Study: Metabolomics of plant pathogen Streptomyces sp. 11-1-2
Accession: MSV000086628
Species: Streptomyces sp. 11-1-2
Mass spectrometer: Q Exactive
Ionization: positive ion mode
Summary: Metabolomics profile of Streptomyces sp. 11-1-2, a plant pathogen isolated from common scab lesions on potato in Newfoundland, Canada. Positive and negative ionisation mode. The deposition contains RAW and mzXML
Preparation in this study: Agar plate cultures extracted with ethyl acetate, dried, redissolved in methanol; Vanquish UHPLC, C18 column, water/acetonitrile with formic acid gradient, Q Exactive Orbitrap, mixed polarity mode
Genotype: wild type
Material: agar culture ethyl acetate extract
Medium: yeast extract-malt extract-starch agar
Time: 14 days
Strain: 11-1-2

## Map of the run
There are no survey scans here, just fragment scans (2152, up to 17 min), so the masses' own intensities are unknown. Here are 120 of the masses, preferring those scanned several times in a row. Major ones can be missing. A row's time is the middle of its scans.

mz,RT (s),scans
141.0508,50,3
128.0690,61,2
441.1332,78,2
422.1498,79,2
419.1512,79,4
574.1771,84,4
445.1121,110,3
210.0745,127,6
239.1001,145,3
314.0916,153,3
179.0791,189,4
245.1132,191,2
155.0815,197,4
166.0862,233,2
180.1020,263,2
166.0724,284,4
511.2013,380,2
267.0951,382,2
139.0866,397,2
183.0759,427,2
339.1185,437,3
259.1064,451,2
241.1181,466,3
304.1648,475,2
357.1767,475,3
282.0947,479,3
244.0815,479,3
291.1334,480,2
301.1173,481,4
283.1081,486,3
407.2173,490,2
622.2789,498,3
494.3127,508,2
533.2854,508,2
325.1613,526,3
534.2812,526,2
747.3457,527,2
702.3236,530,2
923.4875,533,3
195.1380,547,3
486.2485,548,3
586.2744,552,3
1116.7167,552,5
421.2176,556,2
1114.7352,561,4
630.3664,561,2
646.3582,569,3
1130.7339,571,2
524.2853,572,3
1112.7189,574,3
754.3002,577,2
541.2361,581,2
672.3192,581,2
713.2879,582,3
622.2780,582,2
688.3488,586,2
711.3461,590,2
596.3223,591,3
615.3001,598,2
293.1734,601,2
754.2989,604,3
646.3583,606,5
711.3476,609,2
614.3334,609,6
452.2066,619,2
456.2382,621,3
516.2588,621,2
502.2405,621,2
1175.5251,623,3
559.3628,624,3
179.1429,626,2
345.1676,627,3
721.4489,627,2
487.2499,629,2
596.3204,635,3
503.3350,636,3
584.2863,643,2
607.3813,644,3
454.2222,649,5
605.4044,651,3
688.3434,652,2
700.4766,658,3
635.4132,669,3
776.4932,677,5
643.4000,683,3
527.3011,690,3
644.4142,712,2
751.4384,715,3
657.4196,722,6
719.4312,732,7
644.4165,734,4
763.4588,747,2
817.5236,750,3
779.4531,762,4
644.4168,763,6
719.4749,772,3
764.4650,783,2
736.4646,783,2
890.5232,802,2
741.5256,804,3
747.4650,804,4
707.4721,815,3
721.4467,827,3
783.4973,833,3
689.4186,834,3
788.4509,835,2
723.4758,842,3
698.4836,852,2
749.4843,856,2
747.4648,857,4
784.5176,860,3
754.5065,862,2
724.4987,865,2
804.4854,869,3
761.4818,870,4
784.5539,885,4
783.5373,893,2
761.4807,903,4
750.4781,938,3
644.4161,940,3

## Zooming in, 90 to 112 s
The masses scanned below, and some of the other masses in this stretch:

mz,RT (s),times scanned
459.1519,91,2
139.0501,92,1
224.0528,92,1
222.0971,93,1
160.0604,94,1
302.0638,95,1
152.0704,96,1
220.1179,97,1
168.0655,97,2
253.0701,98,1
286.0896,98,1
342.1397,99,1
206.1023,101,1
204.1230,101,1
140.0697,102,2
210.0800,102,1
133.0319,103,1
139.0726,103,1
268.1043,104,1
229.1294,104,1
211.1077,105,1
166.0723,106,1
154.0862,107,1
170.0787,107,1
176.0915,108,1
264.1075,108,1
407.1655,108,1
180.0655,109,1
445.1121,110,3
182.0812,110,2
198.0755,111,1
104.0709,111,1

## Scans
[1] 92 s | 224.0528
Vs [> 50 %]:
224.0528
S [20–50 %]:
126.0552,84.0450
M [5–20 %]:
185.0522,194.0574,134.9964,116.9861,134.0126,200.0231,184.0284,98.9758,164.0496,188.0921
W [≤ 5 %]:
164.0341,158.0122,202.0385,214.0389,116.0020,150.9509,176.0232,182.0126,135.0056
Ion formula C8H11NNaO5+; adduct and structure open. This ion alone may not settle the call.

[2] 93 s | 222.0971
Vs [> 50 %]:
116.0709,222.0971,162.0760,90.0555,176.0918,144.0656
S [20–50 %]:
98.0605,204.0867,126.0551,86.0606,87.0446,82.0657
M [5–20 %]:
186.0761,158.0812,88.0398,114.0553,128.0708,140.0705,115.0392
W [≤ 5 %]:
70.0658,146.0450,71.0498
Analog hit: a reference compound | O=C(O)CC(NCC(O)C(O)CO)C(=O)O | [M+H]+ | delta -15.9949 | -O. That gives C8H15NO6 ([M+H]+). The scaffold is a hypothesis.
Peak assignments: m/z 222.0971 C8H16NO6+ precursor; m/z 204.0867 C8H14NO5+ (H2O lost); m/z 186.0761 C8H12NO4+ (2 H2O lost); m/z 176.0918 C7H14NO4+ (CH2O2 lost); m/z 162.0760 C6H12NO4+ (C2H4O2 lost); m/z 158.0812 C7H12NO3+ (CH2O2 + H2O lost); m/z 146.0450 C5H8NO4+ (C3H8O2 lost); m/z 144.0656 C6H10NO3+ (C2H6O3 lost); m/z 140.0705 C7H10NO2+; m/z 126.0551 C6H8NO2+; m/z 116.0709 C5H10NO2+; m/z 114.0553 C5H8NO2+; m/z 98.0605 C5H8NO+; m/z 88.0398 C3H6NO2+; m/z 87.0446 C4H7O2+; m/z 86.0606 C4H8NO+; m/z 71.0498 C4H7O+

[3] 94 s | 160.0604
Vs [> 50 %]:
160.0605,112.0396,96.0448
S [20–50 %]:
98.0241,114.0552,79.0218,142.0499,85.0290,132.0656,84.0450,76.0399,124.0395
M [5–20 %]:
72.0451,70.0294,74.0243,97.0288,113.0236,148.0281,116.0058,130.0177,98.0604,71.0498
Ion formula C6H10NO4+; adduct and structure open. Estimated probability 1.00.
Peak assignments: m/z 160.0605 C6H10NO4+ precursor; m/z 142.0499 C6H8NO3+ (H2O lost); m/z 132.0656 C5H10NO3+ (CO lost); m/z 124.0395 C6H6NO2+ (2 H2O lost); m/z 114.0552 C5H8NO2+ (CH2O2 lost); m/z 113.0236 C5H5O3+ (CH5NO lost); m/z 112.0396 C5H6NO2+ (CH4O2 lost); m/z 98.0604 C5H8NO+ (CH2O3 lost); m/z 98.0241 C4H4NO2+ (C2H6O2 lost); m/z 97.0288 C5H5O2+ (CH5NO2 lost); m/z 96.0448 C5H6NO+ (CH2O2 + H2O lost); m/z 85.0290 C4H5O2+ (C2H5NO2 lost); m/z 84.0450 C4H6NO+ (C2H4O3 lost); m/z 76.0399 C2H6NO2+ (C4H4O2 lost); m/z 74.0243 C2H4NO2+ (C4H6O2 lost); m/z 72.0451 C3H6NO+ (C3H4O3 lost); m/z 71.0498 C4H7O+ (C2H3NO3 lost); m/z 70.0294 C3H4NO+ (C3H6O3 lost)

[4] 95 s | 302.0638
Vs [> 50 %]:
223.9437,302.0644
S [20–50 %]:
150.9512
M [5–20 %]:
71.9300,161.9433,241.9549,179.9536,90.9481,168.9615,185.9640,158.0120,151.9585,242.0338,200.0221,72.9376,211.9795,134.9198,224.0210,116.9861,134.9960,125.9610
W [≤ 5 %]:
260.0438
Reads as inorganic or metal-containing ion. Estimated probability 0.65.

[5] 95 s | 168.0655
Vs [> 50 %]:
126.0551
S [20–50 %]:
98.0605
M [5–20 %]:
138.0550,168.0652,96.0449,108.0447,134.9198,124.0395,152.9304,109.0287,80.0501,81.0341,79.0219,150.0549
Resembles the [M+H-2H2O]+ spectrum of N-acetylglucosamine (CC(O)=NC1C(O)OC(CO)C(O)C1O, m/z 186.0761); the precursor differs by -H2O. That gives C8H10NO3+. The scaffold is a hypothesis.
Peak assignments: m/z 168.0652 C8H10NO3+ precursor; m/z 150.0549 C8H8NO2+ (H2O lost); m/z 138.0550 C7H8NO2+ (CH2O lost); m/z 126.0551 C6H8NO2+ (C2H2O lost); m/z 109.0287 C6H5O2+ (C2H5NO lost); m/z 108.0447 C6H6NO+ (C2H4O2 lost); m/z 98.0605 C5H8NO+ (C3H2O2 lost); m/z 96.0449 C5H6NO+ (C3H4O2 lost); m/z 81.0341 C5H5O+ (C3H5NO2 lost); m/z 80.0501 C5H6N+ (C3H4O3 lost)

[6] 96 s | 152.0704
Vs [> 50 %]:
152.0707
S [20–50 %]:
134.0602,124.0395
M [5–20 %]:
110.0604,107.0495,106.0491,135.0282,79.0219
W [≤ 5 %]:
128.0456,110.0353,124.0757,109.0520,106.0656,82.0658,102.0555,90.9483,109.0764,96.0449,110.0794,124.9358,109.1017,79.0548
Ion C8H10NO2+, likely [M+H]+ of C8H9NO2; structure open. Estimated probability 0.81.
Peak assignments: m/z 152.0707 C8H10NO2+ precursor; m/z 134.0602 C8H8NO+ (H2O lost); m/z 124.0757 C7H10NO+ (CO lost); m/z 124.0395 C6H6NO2+ (C2H4 lost); m/z 110.0604 C6H8NO+ (C2H2O lost); m/z 109.0520 C6H7NO+•; m/z 107.0495 C7H7O+ (CH3NO lost); m/z 106.0656 C7H8N+ (CH2O2 lost); m/z 102.0555 C4H8NO2+ (C4H2 lost); m/z 96.0449 C5H6NO+ (C3H4O lost); m/z 82.0658 C5H8N+ (C3H2O2 lost); m/z 79.0548 C6H7+ (C2H3NO2 lost)

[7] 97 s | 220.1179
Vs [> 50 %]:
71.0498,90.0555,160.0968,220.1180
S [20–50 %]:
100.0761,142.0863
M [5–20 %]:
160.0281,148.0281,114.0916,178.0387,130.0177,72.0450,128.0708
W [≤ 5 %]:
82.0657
Ion C9H18NO5+, likely [M+H]+ of C9H17NO5; structure open. Estimated probability 0.95.
Peak assignments: m/z 220.1180 C9H18NO5+ precursor; m/z 160.0968 C7H14NO3+ (C2H4O2 lost); m/z 142.0863 C7H12NO2+ (C2H6O3 lost); m/z 128.0708 C6H10NO2+ (C3H8O3 lost); m/z 114.0916 C6H12NO+; m/z 100.0761 C5H10NO+; m/z 90.0555 C3H8NO2+; m/z 82.0657 C5H8N+; m/z 72.0450 C3H6NO+; m/z 71.0498 C4H7O+
Candidates for C9H17NO5 [M+H]+, with the chance of each: 0.27 pantothenic acid, CC(C)(CO)C(O)C(=O)NCCC(=O)O; 0.73 something else

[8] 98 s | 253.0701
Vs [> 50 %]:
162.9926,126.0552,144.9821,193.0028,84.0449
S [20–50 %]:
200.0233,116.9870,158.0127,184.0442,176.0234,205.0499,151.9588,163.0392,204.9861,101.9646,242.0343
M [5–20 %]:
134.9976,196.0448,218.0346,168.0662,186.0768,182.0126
Mass differences fit H2O + NH3 to 218.0346. Fragments with one fitting formula: 84.0449 C4H6NO+. Possible markers: 84.0449 (glutamate or glutamine fragment).

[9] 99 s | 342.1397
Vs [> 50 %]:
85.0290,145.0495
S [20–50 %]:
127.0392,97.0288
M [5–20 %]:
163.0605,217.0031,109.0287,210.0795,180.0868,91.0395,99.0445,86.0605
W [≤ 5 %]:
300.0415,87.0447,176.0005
Ion C12H24NO10+, likely [M+NH4]+ of C12H20O10; structure open. Estimated probability 0.97.
Peak assignments: m/z 180.0868 C6H14NO5+; m/z 163.0605 C6H11O5+; m/z 145.0495 C6H9O4+; m/z 127.0392 C6H7O3+; m/z 109.0287 C6H5O2+; m/z 99.0445 C5H7O2+; m/z 97.0288 C5H5O2+; m/z 91.0395 C3H7O3+; m/z 87.0447 C4H7O2+; m/z 85.0290 C4H5O2+
Candidates for C12H20O10 [M+NH4]+, with the chance of each: 0.11 bis-fructose 2',1:2,1'-dianhydride, OCC1OC2(COC3(CO2)OC(CO)C(O)C3O)C(O)C1O; 0.10 OCC1OC(O)C(O)C(O)C1OC1OC2COC(C2O)C1O; 0.10 OCC1OC2OCC3(OCC(O)C(O)C3O)OC2C(O)C1O; 0.10 OCC1OC2OC3C(OC(CO)C(O)C3O)OC2C(O)C1O; 0.09 OCC1OC2OCC3(OC(CO)C(O)C3O)OC2C(O)C1O; 0.50 something else

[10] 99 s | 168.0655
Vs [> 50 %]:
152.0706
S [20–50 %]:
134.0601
Ion formula C8H10NO3+; adduct and structure open.

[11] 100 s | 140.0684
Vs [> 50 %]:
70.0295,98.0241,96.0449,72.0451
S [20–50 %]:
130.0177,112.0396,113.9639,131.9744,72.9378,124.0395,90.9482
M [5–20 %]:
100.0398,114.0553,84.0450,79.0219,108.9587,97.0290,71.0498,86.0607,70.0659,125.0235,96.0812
Fragments with one fitting formula: 96.0449 C5H6NO+, 84.0450 C4H6NO+.

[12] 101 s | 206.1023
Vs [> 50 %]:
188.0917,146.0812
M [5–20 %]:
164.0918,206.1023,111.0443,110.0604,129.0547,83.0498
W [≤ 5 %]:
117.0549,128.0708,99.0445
Ion C8H16NO5+, likely [M+H]+ of C8H15NO5; structure open. Estimated probability 0.88. Class: Organooxygen compounds.
Peak assignments: m/z 206.1023 C8H16NO5+ precursor; m/z 188.0917 C8H14NO4+ (H2O lost); m/z 164.0918 C6H14NO4+ (C2H2O lost); m/z 146.0812 C6H12NO3+ (C2H4O2 lost); m/z 129.0547 C6H9O3+ (C2H7NO2 lost); m/z 128.0708 C6H10NO2+ (C2H6O3 lost); m/z 117.0549 C5H9O3+ (C3H7NO2 lost); m/z 111.0443 C6H7O2+; m/z 110.0604 C6H8NO+; m/z 99.0445 C5H7O2+; m/z 83.0498 C5H7O+
Candidates, with the chance of each: 0.24 1-Deoxy-N-acetylglucosamine, CC(=O)NC1COC(CO)C(O)C1O as [M+H]+; 0.08 N-(1,3,4,5,6-pentahydroxyhexan-2-yl)acetamide, CC(=O)NC(CO)C(O)C(O)C(O)CO as [M+H-H2O]+; 0.07 CC(=O)NC1C(O)COC(CO)C1O as [M+H]+; 0.06 CC(=O)NCC1OC(CO)C(O)C1O as [M+H]+; 0.05 CC(=O)NC1COC(C(O)CO)C1O as [M+H]+; 0.50 something else

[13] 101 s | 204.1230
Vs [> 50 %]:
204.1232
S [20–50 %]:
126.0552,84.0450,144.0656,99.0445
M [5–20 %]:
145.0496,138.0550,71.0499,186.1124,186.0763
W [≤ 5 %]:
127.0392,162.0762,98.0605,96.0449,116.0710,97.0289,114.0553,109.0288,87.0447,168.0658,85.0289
Ion formula C9H18NO4+; adduct and structure open. Estimated probability 0.99.
Peak assignments: m/z 204.1232 C9H18NO4+ precursor; m/z 186.1124 C9H16NO3+ (H2O lost); m/z 162.0762 C6H12NO4+ (C3H6 lost); m/z 145.0496 C6H9O4+ (C3H9N lost); m/z 144.0656 C6H10NO3+ (C3H8O lost); m/z 138.0550 C7H8NO2+; m/z 127.0392 C6H7O3+; m/z 126.0552 C6H8NO2+; m/z 116.0710 C5H10NO2+ (C4H8O2 lost); m/z 114.0553 C5H8NO2+ (C4H10O2 lost); m/z 109.0288 C6H5O2+; m/z 99.0445 C5H7O2+; m/z 98.0605 C5H8NO+; m/z 97.0289 C5H5O2+; m/z 96.0449 C5H6NO+; m/z 87.0447 C4H7O2+; m/z 85.0289 C4H5O2+; m/z 84.0450 C4H6NO+; m/z 71.0499 C4H7O+

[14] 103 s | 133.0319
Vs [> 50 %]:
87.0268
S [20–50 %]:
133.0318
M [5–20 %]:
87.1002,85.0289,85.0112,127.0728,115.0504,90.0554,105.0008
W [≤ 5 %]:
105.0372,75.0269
Ion C5H9O2S+, likely [M+H]+ of C5H8O2S; structure open. Estimated probability 0.92.
Peak assignments: m/z 133.0318 C5H9O2S+ precursor; m/z 105.0372 C4H9OS+ (CO lost); m/z 105.0008 C3H5O2S+ (C2H4 lost); m/z 87.0268 C4H7S+ (CH2O2 lost); m/z 85.0289 C4H5O2+ (CH4S lost); m/z 85.0112 C4H5S+ (CH4O2 lost); m/z 75.0269 C3H7S+ (C2H2O2 lost)
Candidates for C5H8O2S [M+H]+, with the chance of each: 0.49 3-methylsulfanyloxolan-2-one, CSC1CCOC1=O; 0.04 C=CCOC(=O)SC (in silico); 0.47 something else

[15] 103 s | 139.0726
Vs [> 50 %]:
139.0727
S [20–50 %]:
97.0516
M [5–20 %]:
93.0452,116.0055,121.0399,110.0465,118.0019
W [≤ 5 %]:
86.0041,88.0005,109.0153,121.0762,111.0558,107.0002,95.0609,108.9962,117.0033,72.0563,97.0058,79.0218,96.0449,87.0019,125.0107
Ion formula probably C4H7N6+. The call may need more than this one scan.

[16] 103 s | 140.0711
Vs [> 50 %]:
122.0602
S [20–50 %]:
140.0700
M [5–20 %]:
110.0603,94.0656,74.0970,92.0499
Ion C7H10NO2+, likely [M+H]+ of C7H9NO2; structure open. Estimated probability 0.91.
Peak assignments: m/z 140.0700 C7H10NO2+ precursor; m/z 122.0602 C7H8NO+ (H2O lost); m/z 110.0603 C6H8NO+ (CH2O lost); m/z 94.0656 C6H8N+ (CH2O2 lost); m/z 92.0499 C6H6N+ (CH4O2 lost)

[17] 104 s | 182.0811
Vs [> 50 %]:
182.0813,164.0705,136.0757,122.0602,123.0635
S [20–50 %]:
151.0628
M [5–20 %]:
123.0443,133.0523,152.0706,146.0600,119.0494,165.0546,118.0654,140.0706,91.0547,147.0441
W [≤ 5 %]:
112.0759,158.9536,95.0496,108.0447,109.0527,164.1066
Ion C9H12NO3+, likely [M+H]+ of C9H11NO3; structure open. Estimated probability 0.88.
Peak assignments: m/z 182.0813 C9H12NO3+ precursor; m/z 165.0546 C9H9O3+ (NH3 lost); m/z 164.0705 C9H10NO2+ (H2O lost); m/z 152.0706 C8H10NO2+ (CH2O lost); m/z 151.0628 C8H9NO2+•; m/z 147.0441 C9H7O2+ (H2O + NH3 lost); m/z 146.0600 C9H8NO+ (2 H2O lost); m/z 140.0706 C7H10NO2+ (C2H2O lost); m/z 136.0757 C8H10NO+ (CH2O2 lost); m/z 133.0523 C8H7NO+•; m/z 123.0443 C7H7O2+ (C2H5NO lost); m/z 122.0602 C7H8NO+ (C2H4O2 lost); m/z 119.0494 C8H7O+ (CH5NO2 lost); m/z 118.0654 C8H8N+ (CH2O2 + H2O lost); m/z 112.0759 C6H10NO+ (C3H2O2 lost); m/z 108.0447 C6H6NO+ (C3H6O2 lost); m/z 95.0496 C6H7O+ (C3H5NO2 lost); m/z 91.0547 C7H7+ (C2H5NO3 lost)

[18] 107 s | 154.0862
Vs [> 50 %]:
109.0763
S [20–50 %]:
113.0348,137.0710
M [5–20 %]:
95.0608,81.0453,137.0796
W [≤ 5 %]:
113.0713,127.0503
Ion formula probably C8H12NO2+. Some main peaks are unassigned, so the spectrum may be mixed.

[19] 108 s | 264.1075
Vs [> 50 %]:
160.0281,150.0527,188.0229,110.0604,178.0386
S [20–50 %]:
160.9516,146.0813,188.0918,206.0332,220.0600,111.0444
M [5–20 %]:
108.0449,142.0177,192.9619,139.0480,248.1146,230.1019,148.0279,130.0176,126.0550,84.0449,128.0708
Ion formula C10H18NO7+; adduct and structure open. A better scan would help confirm this. Some main peaks are unassigned, so the spectrum may be mixed.

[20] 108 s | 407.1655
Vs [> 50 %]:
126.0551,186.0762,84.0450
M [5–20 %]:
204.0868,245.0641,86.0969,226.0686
Ion formula probably C16H27N2O10+. Estimated probability 0.62.
Peak assignments: m/z 204.0868 C8H14NO5+; m/z 186.0762 C8H12NO4+; m/z 126.0551 C6H8NO2+; m/z 86.0969 C5H12N+; m/z 84.0450 C4H6NO+

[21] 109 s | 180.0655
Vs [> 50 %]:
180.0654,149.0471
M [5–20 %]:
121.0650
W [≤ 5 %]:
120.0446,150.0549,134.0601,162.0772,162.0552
Ion formula C9H10NO3+; adduct and structure open. Estimated probability 0.98.
Peak assignments: m/z 180.0654 C9H10NO3+ precursor; m/z 162.0552 C9H8NO2+ (H2O lost); m/z 150.0549 C8H8NO2+ (CH2O lost); m/z 149.0471 C8H7NO2+•; m/z 134.0601 C8H8NO+ (CH2O2 lost); m/z 121.0650 C8H9O+ (CHNO2 lost); m/z 120.0446 C7H6NO+ (C2H4O2 lost)
Candidates for C9H9NO3 [M+H]+, with the chance of each: 0.10 1-methoxyindole-2,3-diol, COn1c(O)c(O)c2ccccc21; 0.06 1-methoxyindole-5,6-diol, COn1ccc2cc(O)c(O)cc21; 0.84 something else

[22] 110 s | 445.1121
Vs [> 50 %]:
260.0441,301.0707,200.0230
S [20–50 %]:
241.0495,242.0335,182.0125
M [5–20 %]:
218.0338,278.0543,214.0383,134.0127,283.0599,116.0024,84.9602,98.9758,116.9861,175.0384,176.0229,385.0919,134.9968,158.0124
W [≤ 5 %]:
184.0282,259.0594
Reads as metal adduct ion. Estimated probability 0.57.

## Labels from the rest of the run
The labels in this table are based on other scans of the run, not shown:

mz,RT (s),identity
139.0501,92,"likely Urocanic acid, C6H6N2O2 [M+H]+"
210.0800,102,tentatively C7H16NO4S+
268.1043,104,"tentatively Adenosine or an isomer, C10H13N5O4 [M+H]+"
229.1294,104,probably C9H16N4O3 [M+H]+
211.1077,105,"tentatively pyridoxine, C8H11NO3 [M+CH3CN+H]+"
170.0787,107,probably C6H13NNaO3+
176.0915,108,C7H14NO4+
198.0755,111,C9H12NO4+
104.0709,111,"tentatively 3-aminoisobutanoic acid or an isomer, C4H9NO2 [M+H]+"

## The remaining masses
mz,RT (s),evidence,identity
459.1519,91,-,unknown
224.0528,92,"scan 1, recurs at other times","probably C8H11NNaO5+ (perhaps background, or a peak's tail)"
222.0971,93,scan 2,probably C8H15NO6 [M+H]+
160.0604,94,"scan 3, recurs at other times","C6H10NO4+ (perhaps background, or a peak's tail)"
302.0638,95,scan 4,probably an inorganic or metal-containing ion
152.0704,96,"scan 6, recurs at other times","probably C8H9NO2 [M+H]+ (perhaps background, or a peak's tail)"
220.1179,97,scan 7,probably C9H17NO5 [M+H]+
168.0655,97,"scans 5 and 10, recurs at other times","C8H10NO3+ (perhaps background, or a peak's tail)"
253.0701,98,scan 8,unknown
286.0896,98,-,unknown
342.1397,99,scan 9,probably C12H20O10 [M+NH4]+
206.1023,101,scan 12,probably C8H15NO5 [M+H]+
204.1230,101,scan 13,C9H18NO4+
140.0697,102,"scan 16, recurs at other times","probably C7H9NO2 [M+H]+ (perhaps background, or a peak's tail)"
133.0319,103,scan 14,probably C5H8O2S [M+H]+
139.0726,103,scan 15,tentatively C4H7N6+
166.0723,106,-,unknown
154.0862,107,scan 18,tentatively C8H12NO2+ (the spectrum may be mixed)
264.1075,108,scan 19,probably C10H18NO7+ (the spectrum may be mixed)
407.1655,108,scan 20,tentatively C16H27N2O10+
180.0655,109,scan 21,C9H10NO3+
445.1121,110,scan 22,probably a metal adduct ion
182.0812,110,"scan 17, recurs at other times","probably C9H11NO3 [M+H]+ (perhaps background, or a peak's tail)"